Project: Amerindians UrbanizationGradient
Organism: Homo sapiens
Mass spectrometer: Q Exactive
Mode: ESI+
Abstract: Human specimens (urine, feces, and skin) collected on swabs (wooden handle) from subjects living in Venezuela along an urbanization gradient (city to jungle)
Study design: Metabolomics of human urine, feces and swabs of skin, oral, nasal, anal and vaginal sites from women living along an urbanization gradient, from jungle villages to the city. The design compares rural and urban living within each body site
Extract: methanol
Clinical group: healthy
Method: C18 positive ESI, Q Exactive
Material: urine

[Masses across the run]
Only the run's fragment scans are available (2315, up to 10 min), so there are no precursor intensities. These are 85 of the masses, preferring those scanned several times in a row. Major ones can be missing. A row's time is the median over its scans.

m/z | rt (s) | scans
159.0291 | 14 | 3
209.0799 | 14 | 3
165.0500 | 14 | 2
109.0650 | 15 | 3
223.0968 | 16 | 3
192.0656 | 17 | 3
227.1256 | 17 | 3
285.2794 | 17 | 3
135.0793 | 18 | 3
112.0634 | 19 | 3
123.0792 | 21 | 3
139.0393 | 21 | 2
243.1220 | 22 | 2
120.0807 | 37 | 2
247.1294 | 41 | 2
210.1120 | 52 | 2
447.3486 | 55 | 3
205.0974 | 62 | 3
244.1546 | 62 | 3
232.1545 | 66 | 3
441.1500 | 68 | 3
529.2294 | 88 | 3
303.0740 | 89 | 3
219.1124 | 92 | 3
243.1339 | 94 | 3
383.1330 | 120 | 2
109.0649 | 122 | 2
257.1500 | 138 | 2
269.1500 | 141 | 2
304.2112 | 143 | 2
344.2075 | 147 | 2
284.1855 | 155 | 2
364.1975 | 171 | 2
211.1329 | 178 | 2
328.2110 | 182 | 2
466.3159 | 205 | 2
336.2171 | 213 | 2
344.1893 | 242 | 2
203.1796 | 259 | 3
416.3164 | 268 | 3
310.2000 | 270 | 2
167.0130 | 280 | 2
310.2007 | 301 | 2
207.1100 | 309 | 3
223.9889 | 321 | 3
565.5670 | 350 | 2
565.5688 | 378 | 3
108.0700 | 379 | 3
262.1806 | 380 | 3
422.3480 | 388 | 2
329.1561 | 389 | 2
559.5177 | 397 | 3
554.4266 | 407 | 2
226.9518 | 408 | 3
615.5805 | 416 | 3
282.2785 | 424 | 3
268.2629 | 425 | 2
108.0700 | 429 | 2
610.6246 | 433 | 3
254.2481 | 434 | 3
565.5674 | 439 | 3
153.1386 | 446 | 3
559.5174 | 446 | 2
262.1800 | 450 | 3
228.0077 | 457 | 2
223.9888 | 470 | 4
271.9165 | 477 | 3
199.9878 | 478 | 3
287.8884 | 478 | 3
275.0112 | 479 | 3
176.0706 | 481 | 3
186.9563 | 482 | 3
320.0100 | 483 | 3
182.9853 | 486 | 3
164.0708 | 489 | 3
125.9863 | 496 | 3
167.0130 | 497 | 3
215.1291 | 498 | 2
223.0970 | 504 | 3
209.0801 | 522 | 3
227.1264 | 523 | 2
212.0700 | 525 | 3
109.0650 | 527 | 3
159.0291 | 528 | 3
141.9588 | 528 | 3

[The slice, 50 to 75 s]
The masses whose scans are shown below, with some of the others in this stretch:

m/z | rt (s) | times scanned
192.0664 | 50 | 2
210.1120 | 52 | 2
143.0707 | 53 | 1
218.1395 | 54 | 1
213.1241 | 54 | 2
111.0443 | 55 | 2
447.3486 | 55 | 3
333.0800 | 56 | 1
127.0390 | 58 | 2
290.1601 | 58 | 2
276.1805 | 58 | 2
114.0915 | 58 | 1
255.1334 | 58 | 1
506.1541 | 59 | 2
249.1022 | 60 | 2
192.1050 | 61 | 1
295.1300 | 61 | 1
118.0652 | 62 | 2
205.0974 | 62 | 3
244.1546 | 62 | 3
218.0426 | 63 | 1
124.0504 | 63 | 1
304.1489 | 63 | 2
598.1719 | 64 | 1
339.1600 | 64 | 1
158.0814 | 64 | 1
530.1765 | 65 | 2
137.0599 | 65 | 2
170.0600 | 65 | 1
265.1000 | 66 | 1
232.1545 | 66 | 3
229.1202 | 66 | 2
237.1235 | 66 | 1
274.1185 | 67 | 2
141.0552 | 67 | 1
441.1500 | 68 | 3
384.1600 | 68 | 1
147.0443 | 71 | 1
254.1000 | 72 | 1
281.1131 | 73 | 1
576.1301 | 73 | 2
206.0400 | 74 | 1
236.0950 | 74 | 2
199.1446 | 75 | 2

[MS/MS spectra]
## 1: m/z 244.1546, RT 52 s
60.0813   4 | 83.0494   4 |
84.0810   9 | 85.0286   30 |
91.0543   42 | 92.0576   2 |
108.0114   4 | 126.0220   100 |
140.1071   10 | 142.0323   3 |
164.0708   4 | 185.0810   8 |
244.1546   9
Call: The ion is C12H22NO4+. Much of the strong signal is not assigned to this ion.

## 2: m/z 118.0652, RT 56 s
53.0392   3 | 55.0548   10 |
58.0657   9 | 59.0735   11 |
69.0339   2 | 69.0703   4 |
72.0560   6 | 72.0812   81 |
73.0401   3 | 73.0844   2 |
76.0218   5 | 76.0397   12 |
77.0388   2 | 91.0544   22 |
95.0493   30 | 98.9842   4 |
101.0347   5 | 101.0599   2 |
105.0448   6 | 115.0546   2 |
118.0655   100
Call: Tentative composition C8H8N+.

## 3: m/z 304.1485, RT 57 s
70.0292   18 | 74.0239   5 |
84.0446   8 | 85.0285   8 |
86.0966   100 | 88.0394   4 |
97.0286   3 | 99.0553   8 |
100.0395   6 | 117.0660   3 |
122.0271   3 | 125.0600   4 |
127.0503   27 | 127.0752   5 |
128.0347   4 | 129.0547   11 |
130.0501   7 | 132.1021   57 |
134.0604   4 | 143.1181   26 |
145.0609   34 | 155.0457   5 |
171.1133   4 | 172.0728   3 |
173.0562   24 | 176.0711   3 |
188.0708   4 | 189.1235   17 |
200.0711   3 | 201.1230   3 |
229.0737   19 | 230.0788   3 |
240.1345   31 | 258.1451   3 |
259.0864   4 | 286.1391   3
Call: Fragments with one fitting formula: 145.0609 C5H9N2O3+, 143.1181 C7H15N2O+, 132.1021 C6H14NO2+, 129.0547 C6H9O3+, 127.0503 C5H7N2O2+, 100.0395 C4H6NO2+, 99.0553 C4H7N2O+, 86.0966 C5H12N+, 85.0285 C4H5O2+, 84.0446 C4H6NO+, 70.0292 C3H4NO+.

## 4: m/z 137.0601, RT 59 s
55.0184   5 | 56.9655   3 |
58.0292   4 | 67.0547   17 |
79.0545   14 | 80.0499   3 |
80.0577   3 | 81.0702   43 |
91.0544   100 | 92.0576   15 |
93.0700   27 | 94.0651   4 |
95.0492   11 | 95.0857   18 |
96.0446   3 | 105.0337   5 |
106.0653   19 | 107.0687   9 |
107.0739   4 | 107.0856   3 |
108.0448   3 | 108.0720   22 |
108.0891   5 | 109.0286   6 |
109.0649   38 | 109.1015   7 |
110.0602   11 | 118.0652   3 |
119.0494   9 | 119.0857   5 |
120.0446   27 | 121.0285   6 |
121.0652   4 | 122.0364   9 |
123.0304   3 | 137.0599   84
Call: Losses from the precursor: CO to 109.0649, C2H2O to 95.0492, CO2 to 93.0700, CH2O2 to 91.0544. Formula candidates: C8H9O2+, score 0.88. Top candidate: [M+H]+ of C8H8O2. Assuming C8H9O2+: fragments: 121.0285 C7H5O2+, 119.0494 C8H7O+, 109.0649 C7H9O+, 109.0286 C6H5O2+, 105.0337 C7H5O+, 95.0492 C6H7O+, 93.0700 C7H9+, 91.0544 C7H7+, 81.0702 C6H9+, 79.0545 C6H7+, 67.0547 C5H7+, 55.0184 C3H3O+. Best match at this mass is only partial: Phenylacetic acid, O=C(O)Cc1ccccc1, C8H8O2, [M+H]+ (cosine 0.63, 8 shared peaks). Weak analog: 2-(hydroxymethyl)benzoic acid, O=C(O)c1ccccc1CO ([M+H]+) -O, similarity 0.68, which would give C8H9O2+.

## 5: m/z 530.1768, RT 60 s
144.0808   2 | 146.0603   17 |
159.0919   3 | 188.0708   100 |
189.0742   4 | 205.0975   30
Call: Formula candidates: C25H28N3O10+, score 0.11.

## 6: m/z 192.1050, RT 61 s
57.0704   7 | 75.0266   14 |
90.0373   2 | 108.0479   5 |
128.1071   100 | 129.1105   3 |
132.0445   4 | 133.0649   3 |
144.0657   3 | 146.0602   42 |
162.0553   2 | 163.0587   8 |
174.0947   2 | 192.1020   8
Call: C8H18NO2S+; most likely C8H17NO2S as [M+H]+. No structure assigned. Estimated probability 0.71.
Peaks:
128.1071 C7H14NO+ (CH4OS lost)
108.0479 C3H10NOS+ (C5H8O lost)
75.0266 C3H7S+ (C5H11NO2 lost)
57.0704 C4H9+ (C4H9NO2S lost)

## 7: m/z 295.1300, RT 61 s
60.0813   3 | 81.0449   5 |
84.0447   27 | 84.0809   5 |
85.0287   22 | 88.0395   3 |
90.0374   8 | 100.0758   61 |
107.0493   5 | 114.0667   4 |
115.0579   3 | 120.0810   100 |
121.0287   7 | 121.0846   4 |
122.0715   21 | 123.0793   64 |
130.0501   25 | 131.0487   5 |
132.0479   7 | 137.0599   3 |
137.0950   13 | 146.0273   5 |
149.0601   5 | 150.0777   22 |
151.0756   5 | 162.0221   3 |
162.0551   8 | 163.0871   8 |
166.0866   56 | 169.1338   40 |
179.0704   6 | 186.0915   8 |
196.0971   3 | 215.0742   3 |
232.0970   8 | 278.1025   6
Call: [M+H]+ of C14H18N2O5, probably Glutamylphenylalanine, NC(CCC(=O)NC(Cc1ccccc1)C(=O)O)C(=O)O. Estimated probability 0.90.
Peaks:
278.1025 C14H16NO5+ (NH3 lost)
232.0970 C13H14NO3+ (CH5NO2 lost)
186.0915 C12H12NO+ (C2H7NO4 lost)
179.0704 C10H11O3+ (C4H8N2O2 lost)
166.0866 C9H12NO2+ (piece *NC(Cc1ccccc1)C(=O)O)
163.0871 C9H11N2O+ (C5H8O4 lost)
162.0551 C9H8NO2+ (C5H11NO3 lost)
151.0756 C9H11O2+ (piece *C(Cc1ccccc1)C(=O)O)
149.0601 C9H9O2+ (piece *C(Cc1ccccc1)C(=O)O)
131.0487 C9H7O+ (C5H12N2O4 lost)
130.0501 C5H8NO3+ (piece *C(=O)CCC(N)C(=O)O)
121.0287 C7H5O2+ (C7H14N2O3 lost)
120.0810 C8H10N+ phenylalanine immonium
107.0493 C7H7O+ (C7H12N2O4 lost)
100.0758 C5H10NO+ (C9H9NO4 lost)
85.0287 C4H5O2+
84.0809 C5H10N+
84.0447 C4H6NO+
81.0449 C4H5N2+
Ranked candidates for C14H18N2O5 [M+H]+:
90% Glutamylphenylalanine, NC(CCC(=O)NC(Cc1ccccc1)C(=O)O)C(=O)O
10% something else

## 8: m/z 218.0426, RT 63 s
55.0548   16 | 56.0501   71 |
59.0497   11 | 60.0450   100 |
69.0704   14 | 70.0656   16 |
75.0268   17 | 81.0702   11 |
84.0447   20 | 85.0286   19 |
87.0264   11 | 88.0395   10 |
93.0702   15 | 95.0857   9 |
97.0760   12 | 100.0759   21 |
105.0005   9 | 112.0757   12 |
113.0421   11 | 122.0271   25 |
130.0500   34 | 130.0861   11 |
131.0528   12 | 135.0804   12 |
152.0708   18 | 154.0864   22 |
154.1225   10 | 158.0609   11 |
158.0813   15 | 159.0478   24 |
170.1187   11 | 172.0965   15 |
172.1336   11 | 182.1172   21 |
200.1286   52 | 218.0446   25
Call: Tentative composition C9H9NNaO4+. Another ion of the same compound would help confirm this.

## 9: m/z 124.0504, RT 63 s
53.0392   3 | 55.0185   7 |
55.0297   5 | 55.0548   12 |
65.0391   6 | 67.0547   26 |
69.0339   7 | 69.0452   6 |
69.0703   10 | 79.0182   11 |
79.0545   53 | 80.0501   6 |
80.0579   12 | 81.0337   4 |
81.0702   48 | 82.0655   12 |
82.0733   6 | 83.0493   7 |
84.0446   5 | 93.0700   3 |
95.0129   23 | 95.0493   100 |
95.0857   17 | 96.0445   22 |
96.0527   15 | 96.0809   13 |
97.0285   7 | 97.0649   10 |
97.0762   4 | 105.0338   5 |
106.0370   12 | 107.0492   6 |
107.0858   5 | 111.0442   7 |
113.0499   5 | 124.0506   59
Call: Tentative composition C5H6N3O+. Possibly formed in the source.

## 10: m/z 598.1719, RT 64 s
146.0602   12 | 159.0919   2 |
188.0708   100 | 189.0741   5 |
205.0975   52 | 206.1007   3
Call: No confident match or formula.

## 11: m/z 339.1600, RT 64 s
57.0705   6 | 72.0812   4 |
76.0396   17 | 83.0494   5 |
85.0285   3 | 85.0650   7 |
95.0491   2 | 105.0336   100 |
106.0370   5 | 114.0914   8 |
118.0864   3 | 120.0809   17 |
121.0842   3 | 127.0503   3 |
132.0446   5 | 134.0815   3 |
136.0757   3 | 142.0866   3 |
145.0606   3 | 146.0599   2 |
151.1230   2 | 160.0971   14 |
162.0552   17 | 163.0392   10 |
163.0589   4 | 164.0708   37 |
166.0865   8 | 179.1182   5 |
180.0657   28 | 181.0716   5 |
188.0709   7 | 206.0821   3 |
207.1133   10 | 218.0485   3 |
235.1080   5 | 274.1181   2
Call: Fragments with one fitting formula: 160.0971 C7H14NO3+, 120.0809 C8H10N+, 114.0914 C6H12NO+, 85.0650 C5H9O+, 76.0396 C2H6NO2+, 57.0705 C4H9+.

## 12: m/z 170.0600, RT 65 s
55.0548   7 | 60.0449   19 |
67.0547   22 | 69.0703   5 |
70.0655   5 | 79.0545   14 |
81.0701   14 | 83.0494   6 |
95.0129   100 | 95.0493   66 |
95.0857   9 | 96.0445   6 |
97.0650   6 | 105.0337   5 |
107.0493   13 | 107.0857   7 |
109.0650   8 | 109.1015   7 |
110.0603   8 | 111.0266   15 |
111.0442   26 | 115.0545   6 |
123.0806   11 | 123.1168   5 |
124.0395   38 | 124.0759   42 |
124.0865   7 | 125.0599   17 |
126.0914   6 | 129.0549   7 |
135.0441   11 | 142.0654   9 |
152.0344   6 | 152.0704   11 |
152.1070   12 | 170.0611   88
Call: Tentative composition C11H8NO+.

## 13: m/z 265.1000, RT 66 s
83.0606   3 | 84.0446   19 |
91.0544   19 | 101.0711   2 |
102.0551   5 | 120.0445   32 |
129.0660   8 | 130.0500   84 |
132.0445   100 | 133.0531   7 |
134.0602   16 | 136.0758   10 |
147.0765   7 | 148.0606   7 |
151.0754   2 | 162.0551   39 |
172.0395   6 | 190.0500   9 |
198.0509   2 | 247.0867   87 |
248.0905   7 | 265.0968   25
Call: Tentative composition C16H13N2O2+. Estimated probability 0.62.
Peaks:
265.0968 C16H13N2O2+ precursor
247.0867 C16H11N2O+ (H2O lost)
172.0395 C10H6NO2+ (C6H7N lost)
162.0551 C9H8NO2+ (C7H5N lost)
134.0602 C8H8NO+ (C8H5NO lost)
132.0445 C8H6NO+ (C8H7NO lost)
120.0445 C7H6NO+ (C9H7NO lost)
91.0544 C7H7+ (C9H6N2O2 lost)
84.0446 C4H6NO+ (C12H7NO lost)

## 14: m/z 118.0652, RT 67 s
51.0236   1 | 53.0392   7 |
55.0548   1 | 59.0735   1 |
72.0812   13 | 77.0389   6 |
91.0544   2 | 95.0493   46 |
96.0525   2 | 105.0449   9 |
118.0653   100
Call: The ion is C8H8N+.

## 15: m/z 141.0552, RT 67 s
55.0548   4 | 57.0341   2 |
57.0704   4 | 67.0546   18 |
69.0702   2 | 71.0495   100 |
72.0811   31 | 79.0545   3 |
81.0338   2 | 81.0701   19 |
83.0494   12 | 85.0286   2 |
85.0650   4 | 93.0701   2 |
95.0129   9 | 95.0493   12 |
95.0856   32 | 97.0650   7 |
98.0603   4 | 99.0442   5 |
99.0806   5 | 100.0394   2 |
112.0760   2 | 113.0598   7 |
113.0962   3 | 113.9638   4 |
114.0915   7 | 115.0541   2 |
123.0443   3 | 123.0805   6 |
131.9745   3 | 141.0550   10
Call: C7H9O3+; most likely C7H8O3 as [M+H]+. No structure assigned. Estimated probability 0.74.
Peaks:
141.0550 C7H9O3+ precursor
113.0598 C6H9O2+ (CO lost)
99.0442 C5H7O2+ (C2H2O lost)
97.0650 C6H9O+ (CO2 lost)
95.0493 C6H7O+ (CH2O2 lost)
95.0129 C5H3O2+ (C2H6O lost)
85.0650 C5H9O+ (C2O2 lost)
83.0494 C5H7O+ (C2H2O2 lost)
71.0495 C4H7O+ (C3H2O2 lost)
67.0546 C5H7+ (C2H2O3 lost)
55.0548 C4H7+ (C3H2O3 lost)

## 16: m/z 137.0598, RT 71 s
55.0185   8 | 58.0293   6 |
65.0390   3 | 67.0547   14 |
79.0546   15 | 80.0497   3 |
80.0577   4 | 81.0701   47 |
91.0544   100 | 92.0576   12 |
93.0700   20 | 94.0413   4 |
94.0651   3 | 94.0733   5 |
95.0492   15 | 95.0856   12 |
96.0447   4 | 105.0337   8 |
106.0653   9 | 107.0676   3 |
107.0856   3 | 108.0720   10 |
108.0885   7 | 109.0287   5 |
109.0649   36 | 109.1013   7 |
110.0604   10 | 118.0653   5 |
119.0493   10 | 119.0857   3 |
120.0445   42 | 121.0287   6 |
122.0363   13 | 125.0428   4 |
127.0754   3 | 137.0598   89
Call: C8H9O2+; most likely C8H8O2 as [M+H]+. No structure assigned. Estimated probability 0.80.
Peaks:
137.0598 C8H9O2+ precursor
122.0363 C7H6O2+•
121.0287 C7H5O2+ (CH4 lost)
119.0493 C8H7O+ (H2O lost)
109.0649 C7H9O+ (CO lost)
109.0287 C6H5O2+ (C2H4 lost)
105.0337 C7H5O+ (CH4O lost)
95.0492 C6H7O+ (C2H2O lost)
93.0700 C7H9+ (CO2 lost)
91.0544 C7H7+ (CH2O2 lost)
81.0701 C6H9+ (C2O2 lost)
79.0546 C6H7+ (C2H2O2 lost)
67.0547 C5H7+ (C3H2O2 lost)
55.0185 C3H3O+ (C5H6O lost)
Ranked candidates for C8H8O2 [M+H]+:
5% 4-ethylcyclohexa-3,5-diene-1,2-dione, CCC1=CC(=O)C(=O)C=C1
5% 3-ethylcyclohexa-3,5-diene-1,2-dione, CCC1=CC=CC(=O)C1=O
4% 2,6-Dimethylbenzoquinone, CC1=CC(=O)C=C(C)C1=O
86% something else

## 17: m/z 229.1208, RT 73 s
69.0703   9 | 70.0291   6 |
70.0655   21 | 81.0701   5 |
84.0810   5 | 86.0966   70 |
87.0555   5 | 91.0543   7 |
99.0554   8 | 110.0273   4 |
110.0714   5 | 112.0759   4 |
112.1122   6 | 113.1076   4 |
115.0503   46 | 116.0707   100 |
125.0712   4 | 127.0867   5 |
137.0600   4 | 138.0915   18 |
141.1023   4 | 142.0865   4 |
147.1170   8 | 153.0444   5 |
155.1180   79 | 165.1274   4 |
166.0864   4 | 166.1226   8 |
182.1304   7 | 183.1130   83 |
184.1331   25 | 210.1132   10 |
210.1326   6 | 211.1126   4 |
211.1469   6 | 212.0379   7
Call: Fragments with one fitting formula: 147.1170 C11H15+, 112.1122 C7H14N+, 110.0714 C5H8N3+, 91.0543 C7H7+, 86.0966 C5H12N+, 70.0655 C4H8N+, 69.0703 C5H9+.

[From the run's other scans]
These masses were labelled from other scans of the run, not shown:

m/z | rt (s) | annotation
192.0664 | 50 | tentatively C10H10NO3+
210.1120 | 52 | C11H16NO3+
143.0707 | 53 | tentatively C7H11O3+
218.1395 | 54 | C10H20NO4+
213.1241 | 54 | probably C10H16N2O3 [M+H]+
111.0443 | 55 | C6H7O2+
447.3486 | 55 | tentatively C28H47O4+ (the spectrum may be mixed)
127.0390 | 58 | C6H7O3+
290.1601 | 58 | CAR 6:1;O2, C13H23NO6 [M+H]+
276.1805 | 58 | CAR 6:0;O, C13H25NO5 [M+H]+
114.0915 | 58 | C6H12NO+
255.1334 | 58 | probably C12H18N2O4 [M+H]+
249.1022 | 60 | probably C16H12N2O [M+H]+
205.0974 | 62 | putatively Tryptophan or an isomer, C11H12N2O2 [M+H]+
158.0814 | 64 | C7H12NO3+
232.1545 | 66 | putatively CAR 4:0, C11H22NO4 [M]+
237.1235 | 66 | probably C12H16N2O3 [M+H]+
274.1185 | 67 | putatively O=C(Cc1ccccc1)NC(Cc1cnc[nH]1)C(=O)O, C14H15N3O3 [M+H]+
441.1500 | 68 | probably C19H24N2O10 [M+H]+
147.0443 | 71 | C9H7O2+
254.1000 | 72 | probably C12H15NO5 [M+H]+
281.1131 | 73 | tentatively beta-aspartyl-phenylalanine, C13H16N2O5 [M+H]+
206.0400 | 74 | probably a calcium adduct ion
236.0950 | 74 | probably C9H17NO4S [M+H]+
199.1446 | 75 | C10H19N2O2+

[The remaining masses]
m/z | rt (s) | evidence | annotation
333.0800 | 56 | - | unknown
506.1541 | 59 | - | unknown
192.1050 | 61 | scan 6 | probably C8H17NO2S [M+H]+
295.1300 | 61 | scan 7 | likely Glutamylphenylalanine, C14H18N2O5 [M+H]+
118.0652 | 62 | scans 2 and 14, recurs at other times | tentatively C8H8N+ (perhaps background, or a peak's tail)
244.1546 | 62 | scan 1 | probably C12H22NO4+ (the spectrum may be mixed)
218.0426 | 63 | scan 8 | tentatively C9H9NNaO4+
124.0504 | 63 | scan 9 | tentatively C5H6N3O+
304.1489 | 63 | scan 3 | unknown
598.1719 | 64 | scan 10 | unknown
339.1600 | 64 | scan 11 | unknown
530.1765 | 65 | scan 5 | unknown
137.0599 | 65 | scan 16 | probably C8H8O2 [M+H]+
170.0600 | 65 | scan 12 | tentatively C11H8NO+
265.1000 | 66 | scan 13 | tentatively C16H13N2O2+
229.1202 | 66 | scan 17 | unknown
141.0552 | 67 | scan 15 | probably C7H8O3 [M+H]+
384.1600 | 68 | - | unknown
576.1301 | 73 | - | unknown